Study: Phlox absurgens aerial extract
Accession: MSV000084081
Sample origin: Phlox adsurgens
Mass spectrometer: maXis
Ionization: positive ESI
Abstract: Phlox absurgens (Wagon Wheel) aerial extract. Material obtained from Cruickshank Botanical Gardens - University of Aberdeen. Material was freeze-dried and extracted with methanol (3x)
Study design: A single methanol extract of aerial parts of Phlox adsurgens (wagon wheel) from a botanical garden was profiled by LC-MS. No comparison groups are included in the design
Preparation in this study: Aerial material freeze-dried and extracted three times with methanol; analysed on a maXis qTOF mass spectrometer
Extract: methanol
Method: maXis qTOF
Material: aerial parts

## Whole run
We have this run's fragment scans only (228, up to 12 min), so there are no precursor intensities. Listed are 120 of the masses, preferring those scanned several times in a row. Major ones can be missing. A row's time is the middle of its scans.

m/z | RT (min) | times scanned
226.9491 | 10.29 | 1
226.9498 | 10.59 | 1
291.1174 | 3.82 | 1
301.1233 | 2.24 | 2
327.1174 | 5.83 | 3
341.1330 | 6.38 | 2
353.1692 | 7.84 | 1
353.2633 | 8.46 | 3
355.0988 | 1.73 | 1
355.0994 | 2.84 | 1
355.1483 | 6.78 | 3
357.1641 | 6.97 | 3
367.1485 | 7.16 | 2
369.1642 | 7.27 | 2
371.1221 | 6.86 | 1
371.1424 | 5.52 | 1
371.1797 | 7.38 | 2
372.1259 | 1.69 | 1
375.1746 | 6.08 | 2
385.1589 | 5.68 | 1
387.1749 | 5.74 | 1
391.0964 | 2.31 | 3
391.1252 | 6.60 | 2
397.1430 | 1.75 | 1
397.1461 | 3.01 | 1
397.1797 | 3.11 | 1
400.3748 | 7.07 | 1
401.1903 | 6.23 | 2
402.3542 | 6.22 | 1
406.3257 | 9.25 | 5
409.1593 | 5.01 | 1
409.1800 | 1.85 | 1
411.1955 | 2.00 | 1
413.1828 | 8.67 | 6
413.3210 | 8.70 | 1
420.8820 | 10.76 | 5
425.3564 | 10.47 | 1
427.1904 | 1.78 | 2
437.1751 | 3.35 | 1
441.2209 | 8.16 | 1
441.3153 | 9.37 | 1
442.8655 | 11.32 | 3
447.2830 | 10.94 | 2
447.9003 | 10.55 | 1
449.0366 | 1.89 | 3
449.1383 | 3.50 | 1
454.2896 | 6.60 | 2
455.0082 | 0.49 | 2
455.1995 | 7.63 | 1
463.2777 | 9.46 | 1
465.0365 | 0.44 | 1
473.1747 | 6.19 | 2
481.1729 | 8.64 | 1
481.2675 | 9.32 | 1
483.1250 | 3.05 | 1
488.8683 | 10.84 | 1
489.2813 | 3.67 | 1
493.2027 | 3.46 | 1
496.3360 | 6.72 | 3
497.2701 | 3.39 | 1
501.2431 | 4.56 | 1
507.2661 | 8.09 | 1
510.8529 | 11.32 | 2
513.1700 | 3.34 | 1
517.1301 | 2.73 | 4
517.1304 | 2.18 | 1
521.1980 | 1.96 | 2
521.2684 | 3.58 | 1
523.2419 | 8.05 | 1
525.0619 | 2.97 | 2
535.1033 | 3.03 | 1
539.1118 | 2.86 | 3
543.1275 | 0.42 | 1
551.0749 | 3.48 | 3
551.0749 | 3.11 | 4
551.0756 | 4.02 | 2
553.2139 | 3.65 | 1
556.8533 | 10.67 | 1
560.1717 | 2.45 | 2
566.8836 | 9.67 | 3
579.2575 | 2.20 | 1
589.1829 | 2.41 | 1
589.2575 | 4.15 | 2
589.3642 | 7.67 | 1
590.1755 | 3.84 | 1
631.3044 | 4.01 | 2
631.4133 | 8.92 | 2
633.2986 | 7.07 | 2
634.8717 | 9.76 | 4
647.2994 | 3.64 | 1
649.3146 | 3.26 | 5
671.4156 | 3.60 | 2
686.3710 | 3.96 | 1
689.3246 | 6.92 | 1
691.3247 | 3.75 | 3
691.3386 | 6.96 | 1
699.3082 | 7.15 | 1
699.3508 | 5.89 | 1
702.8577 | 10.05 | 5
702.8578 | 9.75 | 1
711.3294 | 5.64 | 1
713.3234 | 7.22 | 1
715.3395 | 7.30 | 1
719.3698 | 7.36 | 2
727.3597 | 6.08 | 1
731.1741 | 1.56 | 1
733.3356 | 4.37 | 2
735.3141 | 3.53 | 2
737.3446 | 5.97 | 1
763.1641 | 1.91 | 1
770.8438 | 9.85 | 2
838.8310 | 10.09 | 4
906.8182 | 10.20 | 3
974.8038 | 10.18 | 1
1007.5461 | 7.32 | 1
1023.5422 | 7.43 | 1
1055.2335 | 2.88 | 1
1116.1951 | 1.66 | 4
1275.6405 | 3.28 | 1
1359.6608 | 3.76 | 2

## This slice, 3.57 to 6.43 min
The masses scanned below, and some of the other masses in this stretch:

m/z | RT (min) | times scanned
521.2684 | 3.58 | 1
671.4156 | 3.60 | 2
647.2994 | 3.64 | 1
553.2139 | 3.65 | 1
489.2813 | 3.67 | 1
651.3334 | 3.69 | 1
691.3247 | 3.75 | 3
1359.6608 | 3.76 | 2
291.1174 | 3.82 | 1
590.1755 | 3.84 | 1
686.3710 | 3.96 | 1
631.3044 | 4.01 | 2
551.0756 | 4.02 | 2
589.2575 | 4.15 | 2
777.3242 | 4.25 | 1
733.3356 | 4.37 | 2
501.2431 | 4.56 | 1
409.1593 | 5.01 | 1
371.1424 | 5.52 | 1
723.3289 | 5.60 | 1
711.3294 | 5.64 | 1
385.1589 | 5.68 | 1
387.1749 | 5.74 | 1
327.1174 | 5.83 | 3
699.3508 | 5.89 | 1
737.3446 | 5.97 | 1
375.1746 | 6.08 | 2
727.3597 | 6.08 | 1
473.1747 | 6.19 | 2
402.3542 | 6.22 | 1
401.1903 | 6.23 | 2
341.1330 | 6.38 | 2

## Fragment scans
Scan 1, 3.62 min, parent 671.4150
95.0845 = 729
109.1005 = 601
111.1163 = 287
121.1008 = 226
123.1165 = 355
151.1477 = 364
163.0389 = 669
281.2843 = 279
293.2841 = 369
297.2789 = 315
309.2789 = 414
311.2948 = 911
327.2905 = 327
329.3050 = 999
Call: Ion formula probably C32H63O14+.
Peaks:
95.0845 = C7H11+
109.1005 = C8H13+
111.1163 = C8H15+
121.1008 = C9H13+
123.1165 = C9H15+
151.1477 = C11H19+
163.0389 = C9H7O3+
281.2843 = C19H37O+
293.2841 = C20H37O+
297.2789 = C19H37O2+
309.2789 = C20H37O2+
311.2948 = C20H39O2+
329.3050 = C20H41O3+

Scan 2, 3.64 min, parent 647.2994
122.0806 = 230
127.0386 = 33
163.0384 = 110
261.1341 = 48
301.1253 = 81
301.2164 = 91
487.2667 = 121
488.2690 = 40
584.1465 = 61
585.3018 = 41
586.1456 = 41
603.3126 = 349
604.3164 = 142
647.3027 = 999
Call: Ion formula probably C32H48NaO12+.
Peaks:
127.0386 = C6H7O3+
163.0384 = C9H7O3+
301.1253 = C12H22NaO7+
301.2164 = C20H29O2+
585.3018 = C31H46NaO9+ (loss of CH2O3)
603.3126 = C31H48NaO10+ (loss of CO2)
647.3027 = precursor

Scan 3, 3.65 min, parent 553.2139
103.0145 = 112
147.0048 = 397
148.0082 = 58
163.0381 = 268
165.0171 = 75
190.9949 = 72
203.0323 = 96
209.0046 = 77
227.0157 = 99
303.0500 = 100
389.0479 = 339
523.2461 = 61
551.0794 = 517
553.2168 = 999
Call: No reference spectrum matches. Formula: undetermined.

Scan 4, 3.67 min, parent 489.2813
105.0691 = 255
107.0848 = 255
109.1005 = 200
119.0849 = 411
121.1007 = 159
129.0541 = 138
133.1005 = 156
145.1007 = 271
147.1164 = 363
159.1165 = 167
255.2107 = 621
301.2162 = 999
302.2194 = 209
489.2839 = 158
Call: Ion formula C28H41O7+; adduct and structure open.
Peaks:
105.0691 = C8H9+
107.0848 = C8H11+
109.1005 = C8H13+
119.0849 = C9H11+
121.1007 = C9H13+
129.0541 = C6H9O3+
133.1005 = C10H13+
145.1007 = C11H13+
147.1164 = C11H15+
159.1165 = C12H15+
255.2107 = C19H27+
301.2162 = C20H29O2+
489.2839 = precursor

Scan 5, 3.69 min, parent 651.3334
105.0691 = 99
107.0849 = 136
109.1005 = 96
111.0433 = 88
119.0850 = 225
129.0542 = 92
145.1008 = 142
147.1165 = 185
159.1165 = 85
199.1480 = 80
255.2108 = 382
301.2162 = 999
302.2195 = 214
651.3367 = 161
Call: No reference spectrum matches. Formula: undetermined. By mass alone: 159.1165 C12H15+, 147.1165 C11H15+, 145.1008 C11H13+, 129.0542 C6H9O3+, 119.0850 C9H11+, 109.1005 C8H13+, 107.0849 C8H11+, 105.0691 C8H9+.

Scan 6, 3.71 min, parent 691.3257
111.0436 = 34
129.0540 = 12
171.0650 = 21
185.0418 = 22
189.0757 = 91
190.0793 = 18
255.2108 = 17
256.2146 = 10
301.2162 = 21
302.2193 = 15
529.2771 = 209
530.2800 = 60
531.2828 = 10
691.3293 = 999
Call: Likely formula C34H52O13 ([M+Na]+, ion C34H52NaO13+).
Peaks:
111.0436 = C6H7O2+
129.0540 = C6H9O3+
171.0650 = C8H11O4+
185.0418 = C6H10NaO5+
189.0757 = C8H13O5+
255.2108 = C19H27+
301.2162 = C20H29O2+
691.3293 = precursor

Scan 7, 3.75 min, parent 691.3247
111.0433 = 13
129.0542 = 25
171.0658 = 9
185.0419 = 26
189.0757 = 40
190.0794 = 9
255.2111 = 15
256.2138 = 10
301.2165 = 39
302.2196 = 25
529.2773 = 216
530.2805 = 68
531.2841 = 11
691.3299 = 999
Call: Likely formula C34H52O13 ([M+Na]+, ion C34H52NaO13+).
Peaks:
111.0433 = C6H7O2+
129.0542 = C6H9O3+
185.0419 = C6H10NaO5+
189.0757 = C8H13O5+
301.2165 = C20H29O2+
691.3299 = precursor

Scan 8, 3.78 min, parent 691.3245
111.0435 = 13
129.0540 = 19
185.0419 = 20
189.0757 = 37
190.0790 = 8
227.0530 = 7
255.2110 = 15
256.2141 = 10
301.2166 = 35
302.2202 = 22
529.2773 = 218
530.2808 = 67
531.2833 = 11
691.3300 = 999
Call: Likely formula C34H52O13 ([M+Na]+, ion C34H52NaO13+).
Peaks:
111.0435 = C6H7O2+
129.0540 = C6H9O3+
185.0419 = C6H10NaO5+
189.0757 = C8H13O5+
255.2110 = C19H27+
301.2166 = C20H29O2+
691.3300 = precursor

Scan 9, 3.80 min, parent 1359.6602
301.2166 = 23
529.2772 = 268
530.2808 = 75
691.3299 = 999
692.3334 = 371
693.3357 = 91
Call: Comes out with scan 6, and the two masses fit one molecule, C34H52O13, as [M+Na]+ there and [2M+Na]+ here. The ion is then C68H104NaO26+.

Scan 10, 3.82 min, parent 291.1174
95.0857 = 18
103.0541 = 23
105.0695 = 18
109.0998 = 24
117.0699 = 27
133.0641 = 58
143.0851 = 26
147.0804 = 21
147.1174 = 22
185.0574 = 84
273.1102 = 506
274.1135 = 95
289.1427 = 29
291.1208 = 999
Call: Ion formula probably C14H20NaO5+.

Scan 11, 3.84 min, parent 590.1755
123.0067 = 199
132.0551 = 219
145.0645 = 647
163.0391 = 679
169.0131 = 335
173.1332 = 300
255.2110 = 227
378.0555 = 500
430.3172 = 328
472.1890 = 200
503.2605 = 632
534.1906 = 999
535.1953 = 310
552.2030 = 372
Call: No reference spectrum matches. Formula: undetermined. By mass alone: 132.0551 C7H6N3+.

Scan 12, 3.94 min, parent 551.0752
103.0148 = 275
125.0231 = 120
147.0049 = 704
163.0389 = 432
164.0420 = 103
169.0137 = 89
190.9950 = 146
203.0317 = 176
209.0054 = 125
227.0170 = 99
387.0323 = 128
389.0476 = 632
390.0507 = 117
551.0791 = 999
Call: Tentatively O=C(C=Cc1ccc(O)c(O)c1)OC1C=C(C(=O)O)OC(C(=O)O)C1OC(=O)C=Cc1ccc(O)c(O)c1 (C25H20O13, [M+Na]+).
Peaks:
103.0148 = C5H4NaO+
125.0231 = C6H5O3+
147.0049 = C6H4NaO3+
163.0389 = C9H7O3+
190.9950 = C7H4NaO5+
203.0317 = C9H8NaO4+
209.0054 = C7H6NaO6+
389.0476 = C16H14NaO10+
551.0791 = precursor
Possible structures for C25H20O13 [M+Na]+ (probability):
O=C(C=Cc1ccc(O)c(O)c1)OC1C=C(C(=O)O)OC(C(=O)O)C1OC(=O)C=Cc1ccc(O)c(O)c1 0.53
something else 0.47

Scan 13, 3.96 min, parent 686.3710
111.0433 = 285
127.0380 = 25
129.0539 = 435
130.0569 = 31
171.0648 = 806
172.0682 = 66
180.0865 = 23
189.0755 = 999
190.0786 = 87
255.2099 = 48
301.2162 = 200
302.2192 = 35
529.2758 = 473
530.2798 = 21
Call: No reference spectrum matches. Formula: undetermined. By mass alone: 171.0648 C8H11O4+, 129.0539 C6H9O3+.

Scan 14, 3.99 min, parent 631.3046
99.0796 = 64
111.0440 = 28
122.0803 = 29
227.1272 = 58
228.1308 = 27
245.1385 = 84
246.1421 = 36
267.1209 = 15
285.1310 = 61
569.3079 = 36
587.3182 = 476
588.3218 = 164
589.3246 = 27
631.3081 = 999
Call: Likely formula C32H48O11 ([M+Na]+, ion C32H48NaO11+). Class: Prenol lipids.
Peaks:
99.0796 = C6H11O+
111.0440 = C6H7O2+
227.1272 = C12H19O4+
245.1385 = C12H21O5+
285.1310 = C12H22NaO6+
569.3079 = C31H46NaO8+ (loss of CH2O3)
587.3182 = C31H48NaO9+ (loss of CO2)
631.3081 = precursor

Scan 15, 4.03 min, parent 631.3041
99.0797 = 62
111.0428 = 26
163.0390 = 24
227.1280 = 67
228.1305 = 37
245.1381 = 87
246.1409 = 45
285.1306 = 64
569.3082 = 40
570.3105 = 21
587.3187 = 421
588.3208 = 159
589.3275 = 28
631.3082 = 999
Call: Likely formula C32H48O11 ([M+Na]+, ion C32H48NaO11+).
Peaks:
99.0797 = C6H11O+
111.0428 = C6H7O2+
163.0390 = C9H7O3+
227.1280 = C12H19O4+
245.1381 = C12H21O5+
285.1306 = C12H22NaO6+
569.3082 = C31H46NaO8+ (loss of CH2O3)
587.3187 = C31H48NaO9+ (loss of CO2)
631.3082 = precursor

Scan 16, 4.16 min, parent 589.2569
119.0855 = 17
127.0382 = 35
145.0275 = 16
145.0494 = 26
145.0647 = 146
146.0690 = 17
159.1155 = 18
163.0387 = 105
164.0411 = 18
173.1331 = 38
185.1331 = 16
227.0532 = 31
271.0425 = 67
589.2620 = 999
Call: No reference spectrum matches. Formula: undetermined. By mass alone: 145.0494 C6H9O4+, 119.0855 C9H11+.

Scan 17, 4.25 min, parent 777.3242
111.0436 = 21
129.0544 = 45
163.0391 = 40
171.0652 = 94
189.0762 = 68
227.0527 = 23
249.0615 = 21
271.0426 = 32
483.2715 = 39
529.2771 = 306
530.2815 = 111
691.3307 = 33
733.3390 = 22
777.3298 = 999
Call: Ion formula probably C37H54NaO16+.
Peaks:
111.0436 = C6H7O2+
129.0544 = C6H9O3+
163.0391 = C9H7O3+
171.0652 = C8H11O4+
189.0762 = C8H13O5+
227.0527 = C8H12NaO6+
271.0426 = C9H12NaO8+
733.3390 = C36H54NaO14+ (loss of CO2)
777.3298 = precursor

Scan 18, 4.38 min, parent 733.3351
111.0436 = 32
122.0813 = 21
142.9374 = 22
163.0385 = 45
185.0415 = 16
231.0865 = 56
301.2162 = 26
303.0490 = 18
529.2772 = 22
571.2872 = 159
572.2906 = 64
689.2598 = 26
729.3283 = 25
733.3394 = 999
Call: Likely formula C36H54O14 ([M+Na]+, ion C36H54NaO14+).
Peaks:
111.0436 = C6H7O2+
163.0385 = C9H7O3+
185.0415 = C6H10NaO5+
231.0865 = C10H15O6+
301.2162 = C20H29O2+
303.0490 = C15H11O7+
571.2872 = C30H44NaO9+
733.3394 = precursor

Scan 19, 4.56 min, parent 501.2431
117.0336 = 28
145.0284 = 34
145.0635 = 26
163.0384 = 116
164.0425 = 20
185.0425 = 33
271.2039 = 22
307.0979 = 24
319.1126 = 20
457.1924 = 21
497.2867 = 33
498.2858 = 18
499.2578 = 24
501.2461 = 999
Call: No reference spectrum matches. Formula: undetermined.

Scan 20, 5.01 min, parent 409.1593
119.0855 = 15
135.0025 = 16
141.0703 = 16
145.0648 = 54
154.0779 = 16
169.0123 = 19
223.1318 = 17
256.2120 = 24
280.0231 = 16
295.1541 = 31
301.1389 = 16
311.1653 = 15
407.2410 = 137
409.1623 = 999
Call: Ion formula probably C22H26NaO6+.

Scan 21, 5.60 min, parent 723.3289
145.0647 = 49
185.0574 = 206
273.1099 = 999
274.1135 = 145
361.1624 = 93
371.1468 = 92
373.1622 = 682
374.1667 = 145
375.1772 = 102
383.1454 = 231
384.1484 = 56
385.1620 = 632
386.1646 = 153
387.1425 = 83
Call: Ion formula probably C38H52NaO12+.
Peaks:
145.0647 = C10H9O+
185.0574 = C10H10NaO2+
273.1099 = C14H18NaO4+
375.1772 = C19H28NaO6+
383.1454 = C20H24NaO6+
387.1425 = C21H23O7+

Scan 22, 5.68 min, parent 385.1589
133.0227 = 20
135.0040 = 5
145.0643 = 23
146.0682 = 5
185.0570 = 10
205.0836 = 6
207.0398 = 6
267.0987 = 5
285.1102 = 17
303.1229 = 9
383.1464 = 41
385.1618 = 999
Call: Likely formula C20H26O6 ([M+Na]+, ion C20H26NaO6+).
Peaks:
135.0040 = C5H4NaO3+
145.0643 = C10H9O+
185.0570 = C10H10NaO2+
205.0836 = C10H14NaO3+
267.0987 = C15H16NaO3+
285.1102 = C17H17O4+
303.1229 = C17H19O5+ (loss of C3H7NaO)
385.1618 = precursor
Possible structures for C20H26O6 [M+Na]+ (probability):
CC=C(C)C(=O)OCC(O)(COC(=O)C(C)=CC)c1ccc(C)cc1O 0.15
Fastigilin B, CC(C)=CC(=O)OC1C2C(C)C(=O)OC2C(O)C(C)C2C=CC(=O)C21C 0.03
something else 0.82

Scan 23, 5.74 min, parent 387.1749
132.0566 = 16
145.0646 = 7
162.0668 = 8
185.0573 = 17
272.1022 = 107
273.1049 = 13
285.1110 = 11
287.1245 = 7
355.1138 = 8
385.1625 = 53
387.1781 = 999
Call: Likely formula C20H28O6 ([M+Na]+, ion C20H28NaO6+).
Peaks:
132.0566 = C9H8O+•
145.0646 = C10H9O+
185.0573 = C10H10NaO2+
272.1022 = C14H17NaO4+•
285.1110 = C17H17O4+
287.1245 = C15H20NaO4+
387.1781 = precursor

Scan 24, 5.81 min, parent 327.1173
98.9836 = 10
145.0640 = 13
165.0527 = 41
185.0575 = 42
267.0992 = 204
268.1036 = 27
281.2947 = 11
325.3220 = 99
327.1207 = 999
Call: Likely formula C17H20O5 ([M+Na]+, ion C17H20NaO5+).
Peaks:
145.0640 = C10H9O+
165.0527 = C7H10NaO3+
185.0575 = C10H10NaO2+
267.0992 = C15H16NaO3+ (loss of C2H4O2)
327.1207 = precursor
Possible structures for C17H20O5 [M+Na]+ (probability):
9-acetoxy-8,10-epoxythymol 3-O-tiglate, CC=C(C)C(=O)Oc1cc(C)ccc1C1(COC(C)=O)CO1 0.18
something else 0.82

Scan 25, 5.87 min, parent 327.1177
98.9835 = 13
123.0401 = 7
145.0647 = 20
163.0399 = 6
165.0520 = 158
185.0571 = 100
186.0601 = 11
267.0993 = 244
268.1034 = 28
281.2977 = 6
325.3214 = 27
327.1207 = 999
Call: Likely formula C17H20O5 ([M+Na]+, ion C17H20NaO5+).
Peaks:
145.0647 = C10H9O+
165.0520 = C7H10NaO3+
185.0571 = C10H10NaO2+
267.0993 = C15H16NaO3+ (loss of C2H4O2)
327.1207 = precursor
Possible structures for C17H20O5 [M+Na]+ (probability):
9-acetoxy-8,10-epoxythymol 3-O-tiglate, CC=C(C)C(=O)Oc1cc(C)ccc1C1(COC(C)=O)CO1 0.18
something else 0.82

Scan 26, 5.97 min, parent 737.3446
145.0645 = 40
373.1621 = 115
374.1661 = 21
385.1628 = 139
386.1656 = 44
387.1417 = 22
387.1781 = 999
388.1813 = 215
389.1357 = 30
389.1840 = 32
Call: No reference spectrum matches. Ranked ion formulas (unconfirmed): C39H54NaO12+ 0.45.

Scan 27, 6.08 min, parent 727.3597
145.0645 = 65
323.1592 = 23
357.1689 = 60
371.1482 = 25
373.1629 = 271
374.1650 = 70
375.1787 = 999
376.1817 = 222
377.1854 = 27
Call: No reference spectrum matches. Ranked ion formulas (unconfirmed): C38H56NaO12+ 0.29.

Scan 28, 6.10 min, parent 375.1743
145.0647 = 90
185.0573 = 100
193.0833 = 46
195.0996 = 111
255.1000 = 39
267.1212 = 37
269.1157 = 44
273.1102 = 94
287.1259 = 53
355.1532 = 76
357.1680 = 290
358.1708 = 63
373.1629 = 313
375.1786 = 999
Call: Likely formula C19H28O6 ([M+Na]+, ion C19H28NaO6+).

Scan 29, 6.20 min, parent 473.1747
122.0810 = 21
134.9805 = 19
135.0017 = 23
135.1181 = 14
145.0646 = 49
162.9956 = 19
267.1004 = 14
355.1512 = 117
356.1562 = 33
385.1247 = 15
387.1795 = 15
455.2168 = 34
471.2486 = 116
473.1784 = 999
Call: Ion formula probably C23H30NaO9+.

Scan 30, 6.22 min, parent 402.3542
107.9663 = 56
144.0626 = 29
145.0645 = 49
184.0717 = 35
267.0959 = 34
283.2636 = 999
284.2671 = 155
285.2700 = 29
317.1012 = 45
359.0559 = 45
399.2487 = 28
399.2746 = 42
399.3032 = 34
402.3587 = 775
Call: Ion formula probably C23H48NO4+.

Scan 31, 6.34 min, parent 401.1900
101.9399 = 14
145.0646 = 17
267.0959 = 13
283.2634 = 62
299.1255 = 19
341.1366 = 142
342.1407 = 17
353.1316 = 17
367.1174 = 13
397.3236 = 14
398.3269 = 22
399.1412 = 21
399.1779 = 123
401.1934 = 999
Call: Ion formula probably C21H30NaO6+.

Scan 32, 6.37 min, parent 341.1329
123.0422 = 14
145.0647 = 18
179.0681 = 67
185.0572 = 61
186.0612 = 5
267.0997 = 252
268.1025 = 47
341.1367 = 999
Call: Likely formula C18H22O5 ([M+Na]+, ion C18H22NaO5+).

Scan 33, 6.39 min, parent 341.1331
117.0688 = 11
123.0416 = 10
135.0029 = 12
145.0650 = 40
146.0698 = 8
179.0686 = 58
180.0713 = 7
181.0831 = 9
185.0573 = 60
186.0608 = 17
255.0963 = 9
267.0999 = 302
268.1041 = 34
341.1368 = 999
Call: Likely formula C18H22O5 ([M+Na]+, ion C18H22NaO5+).
Peaks:
145.0650 = C10H9O+
185.0573 = C10H10NaO2+
267.0999 = C17H15O3+
341.1368 = precursor
Possible structures for C18H22O5 [M+Na]+ (probability):
CC=C(C)C(=O)Oc1cc(C)ccc1C1(COC(=O)CC)CO1 (in silico) 0.14
CC=C(C)C(=O)OCC(=COC(=O)CC)c1ccc(C)cc1O (in silico) 0.03
something else 0.83

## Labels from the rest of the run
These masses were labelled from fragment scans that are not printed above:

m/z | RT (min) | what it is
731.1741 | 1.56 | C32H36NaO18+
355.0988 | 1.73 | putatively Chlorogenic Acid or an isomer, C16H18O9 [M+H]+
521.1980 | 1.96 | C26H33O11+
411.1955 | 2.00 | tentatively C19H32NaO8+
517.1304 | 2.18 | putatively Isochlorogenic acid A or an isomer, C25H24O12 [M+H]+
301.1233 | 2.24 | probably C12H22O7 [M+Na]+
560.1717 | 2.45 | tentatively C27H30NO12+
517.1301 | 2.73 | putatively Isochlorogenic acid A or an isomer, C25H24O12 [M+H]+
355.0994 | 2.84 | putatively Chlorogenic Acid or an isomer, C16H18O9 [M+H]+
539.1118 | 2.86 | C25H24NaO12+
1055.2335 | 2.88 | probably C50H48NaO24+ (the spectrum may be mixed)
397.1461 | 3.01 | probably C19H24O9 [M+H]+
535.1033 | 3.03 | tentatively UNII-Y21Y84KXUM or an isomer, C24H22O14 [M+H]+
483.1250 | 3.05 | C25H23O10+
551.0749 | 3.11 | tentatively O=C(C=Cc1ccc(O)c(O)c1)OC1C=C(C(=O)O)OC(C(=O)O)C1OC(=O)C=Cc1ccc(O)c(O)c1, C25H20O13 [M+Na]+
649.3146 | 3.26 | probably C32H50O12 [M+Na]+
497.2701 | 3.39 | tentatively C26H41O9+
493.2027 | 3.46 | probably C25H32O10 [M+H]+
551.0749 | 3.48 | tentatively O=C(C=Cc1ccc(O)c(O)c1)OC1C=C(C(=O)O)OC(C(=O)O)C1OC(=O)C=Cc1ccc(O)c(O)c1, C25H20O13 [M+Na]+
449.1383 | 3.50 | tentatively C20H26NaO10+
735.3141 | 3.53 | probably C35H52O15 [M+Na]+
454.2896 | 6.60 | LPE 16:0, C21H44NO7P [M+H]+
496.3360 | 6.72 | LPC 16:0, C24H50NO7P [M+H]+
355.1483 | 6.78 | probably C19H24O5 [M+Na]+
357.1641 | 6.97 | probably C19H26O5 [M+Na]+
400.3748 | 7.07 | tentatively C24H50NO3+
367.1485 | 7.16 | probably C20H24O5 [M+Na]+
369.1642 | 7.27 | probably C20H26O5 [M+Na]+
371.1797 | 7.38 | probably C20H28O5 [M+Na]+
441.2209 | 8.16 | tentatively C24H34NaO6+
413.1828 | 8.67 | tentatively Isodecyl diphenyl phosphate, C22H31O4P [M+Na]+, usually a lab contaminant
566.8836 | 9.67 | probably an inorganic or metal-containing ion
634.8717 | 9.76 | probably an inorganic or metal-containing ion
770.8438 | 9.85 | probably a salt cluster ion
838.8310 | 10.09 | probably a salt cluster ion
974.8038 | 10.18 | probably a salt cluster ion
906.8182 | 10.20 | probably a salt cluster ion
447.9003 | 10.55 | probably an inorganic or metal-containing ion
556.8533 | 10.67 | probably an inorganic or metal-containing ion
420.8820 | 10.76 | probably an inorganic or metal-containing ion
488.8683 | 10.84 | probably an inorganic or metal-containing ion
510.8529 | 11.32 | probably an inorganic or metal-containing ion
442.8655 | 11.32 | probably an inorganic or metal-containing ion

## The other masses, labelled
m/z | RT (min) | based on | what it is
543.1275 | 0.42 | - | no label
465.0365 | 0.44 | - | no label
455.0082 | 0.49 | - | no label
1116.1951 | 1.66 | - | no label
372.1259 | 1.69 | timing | probably [M+NH4]+ of the molecule that gives 355.0988 (putatively Chlorogenic Acid or an isomer)
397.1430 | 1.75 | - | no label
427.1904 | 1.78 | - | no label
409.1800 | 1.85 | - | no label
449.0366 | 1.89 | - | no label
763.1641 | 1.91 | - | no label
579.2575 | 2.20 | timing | probably [2M+Na]+ of the molecule that gives 301.1233 (C12H22O7)
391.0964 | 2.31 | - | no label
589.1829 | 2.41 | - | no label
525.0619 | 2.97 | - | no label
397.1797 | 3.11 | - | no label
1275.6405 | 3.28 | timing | probably [2M+Na]+ of the molecule that gives 649.3146 (C32H50O12)
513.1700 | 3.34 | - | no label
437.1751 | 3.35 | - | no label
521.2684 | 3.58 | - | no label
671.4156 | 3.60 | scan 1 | tentatively C32H63O14+
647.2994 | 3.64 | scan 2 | tentatively C32H48NaO12+
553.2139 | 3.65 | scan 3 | no label
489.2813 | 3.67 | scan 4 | C28H41O7+
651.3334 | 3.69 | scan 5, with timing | probably [M+H-H2O]+ of the molecule that gives 691.3247 (C34H52O13)
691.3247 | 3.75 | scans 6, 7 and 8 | probably C34H52O13 [M+Na]+
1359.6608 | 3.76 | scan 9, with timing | probably [2M+Na]+ of the molecule that gives 691.3247 (C34H52O13)
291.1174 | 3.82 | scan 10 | tentatively C14H20NaO5+
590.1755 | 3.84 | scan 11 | no label
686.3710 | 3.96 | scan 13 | no label
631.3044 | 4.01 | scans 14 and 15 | probably C32H48O11 [M+Na]+
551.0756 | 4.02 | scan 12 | tentatively O=C(C=Cc1ccc(O)c(O)c1)OC1C=C(C(=O)O)OC(C(=O)O)C1OC(=O)C=Cc1ccc(O)c(O)c1, C25H20O13 [M+Na]+
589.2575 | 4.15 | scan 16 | no label
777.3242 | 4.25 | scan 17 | tentatively C37H54NaO16+
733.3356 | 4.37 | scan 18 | probably C36H54O14 [M+Na]+
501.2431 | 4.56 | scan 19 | no label
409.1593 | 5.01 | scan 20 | tentatively C22H26NaO6+
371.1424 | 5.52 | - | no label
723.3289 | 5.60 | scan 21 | tentatively C38H52NaO12+
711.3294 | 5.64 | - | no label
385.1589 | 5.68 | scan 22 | probably C20H26O6 [M+Na]+
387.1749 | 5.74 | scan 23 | probably C20H28O6 [M+Na]+
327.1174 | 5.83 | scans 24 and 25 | probably C17H20O5 [M+Na]+
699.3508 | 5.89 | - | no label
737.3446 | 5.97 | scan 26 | no label
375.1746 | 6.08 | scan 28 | probably C19H28O6 [M+Na]+
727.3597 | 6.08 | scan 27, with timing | probably [2M+Na]+ of the molecule that gives 375.1746 (C19H28O6)
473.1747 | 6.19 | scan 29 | tentatively C23H30NaO9+
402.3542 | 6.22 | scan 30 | tentatively C23H48NO4+
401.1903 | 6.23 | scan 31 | tentatively C21H30NaO6+
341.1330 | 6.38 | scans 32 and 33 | probably C18H22O5 [M+Na]+
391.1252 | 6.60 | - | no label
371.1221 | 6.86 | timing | probably [M+K]+ of the molecule that gives 355.1483 (C19H24O5)
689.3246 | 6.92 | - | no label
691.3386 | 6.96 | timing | probably [2M+Na]+ of the molecule that gives 357.1641 (C19H26O5)
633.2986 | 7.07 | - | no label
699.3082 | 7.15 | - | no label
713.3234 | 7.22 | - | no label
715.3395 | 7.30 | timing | probably [2M+Na]+ of the molecule that gives 369.1642 (C20H26O5)
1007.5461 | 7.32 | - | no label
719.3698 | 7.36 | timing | probably [2M+Na]+ of the molecule that gives 371.1797 (C20H28O5)
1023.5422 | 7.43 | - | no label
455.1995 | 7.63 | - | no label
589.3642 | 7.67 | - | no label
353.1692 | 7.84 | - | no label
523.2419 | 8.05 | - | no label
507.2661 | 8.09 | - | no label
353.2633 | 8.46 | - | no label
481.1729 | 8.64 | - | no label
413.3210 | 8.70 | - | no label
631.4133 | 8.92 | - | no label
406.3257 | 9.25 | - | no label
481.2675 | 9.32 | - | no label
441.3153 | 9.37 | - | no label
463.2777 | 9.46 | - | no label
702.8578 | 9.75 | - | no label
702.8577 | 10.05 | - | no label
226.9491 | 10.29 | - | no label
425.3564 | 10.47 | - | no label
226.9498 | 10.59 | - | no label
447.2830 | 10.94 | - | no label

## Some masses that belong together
- At 1.73 min, 2 masses probably come from one molecule, putatively Chlorogenic Acid or an isomer (C16H18O9): 355.0988 [M+H]+ and 372.1259 [M+NH4]+.
- At 2.24 min, 2 masses probably come from one molecule, C12H22O7: 301.1233 [M+Na]+ and 579.2575 [2M+Na]+.
- At 3.26 min, 2 masses probably come from one molecule, C32H50O12: 649.3146 [M+Na]+ and 1275.6405 [2M+Na]+.
- At 3.75 min, 3 masses probably come from one molecule, C34H52O13: 691.3247 [M+Na]+, 651.3334 [M+H-H2O]+ and 1359.6608 [2M+Na]+.
- At 6.08 min, 2 masses probably come from one molecule, C19H28O6: 375.1746 [M+Na]+ and 727.3597 [2M+Na]+.
- At 6.78 min, 2 masses probably come from one molecule, C19H24O5: 355.1483 [M+Na]+ and 371.1221 [M+K]+.
- At 6.97 min, 2 masses probably come from one molecule, C19H26O5: 357.1641 [M+Na]+ and 691.3386 [2M+Na]+.
- At 7.27 min, 2 masses probably come from one molecule, C20H26O5: 369.1642 [M+Na]+ and 715.3395 [2M+Na]+.
- At 7.38 min, 2 masses probably come from one molecule, C20H28O5: 371.1797 [M+Na]+ and 719.3698 [2M+Na]+.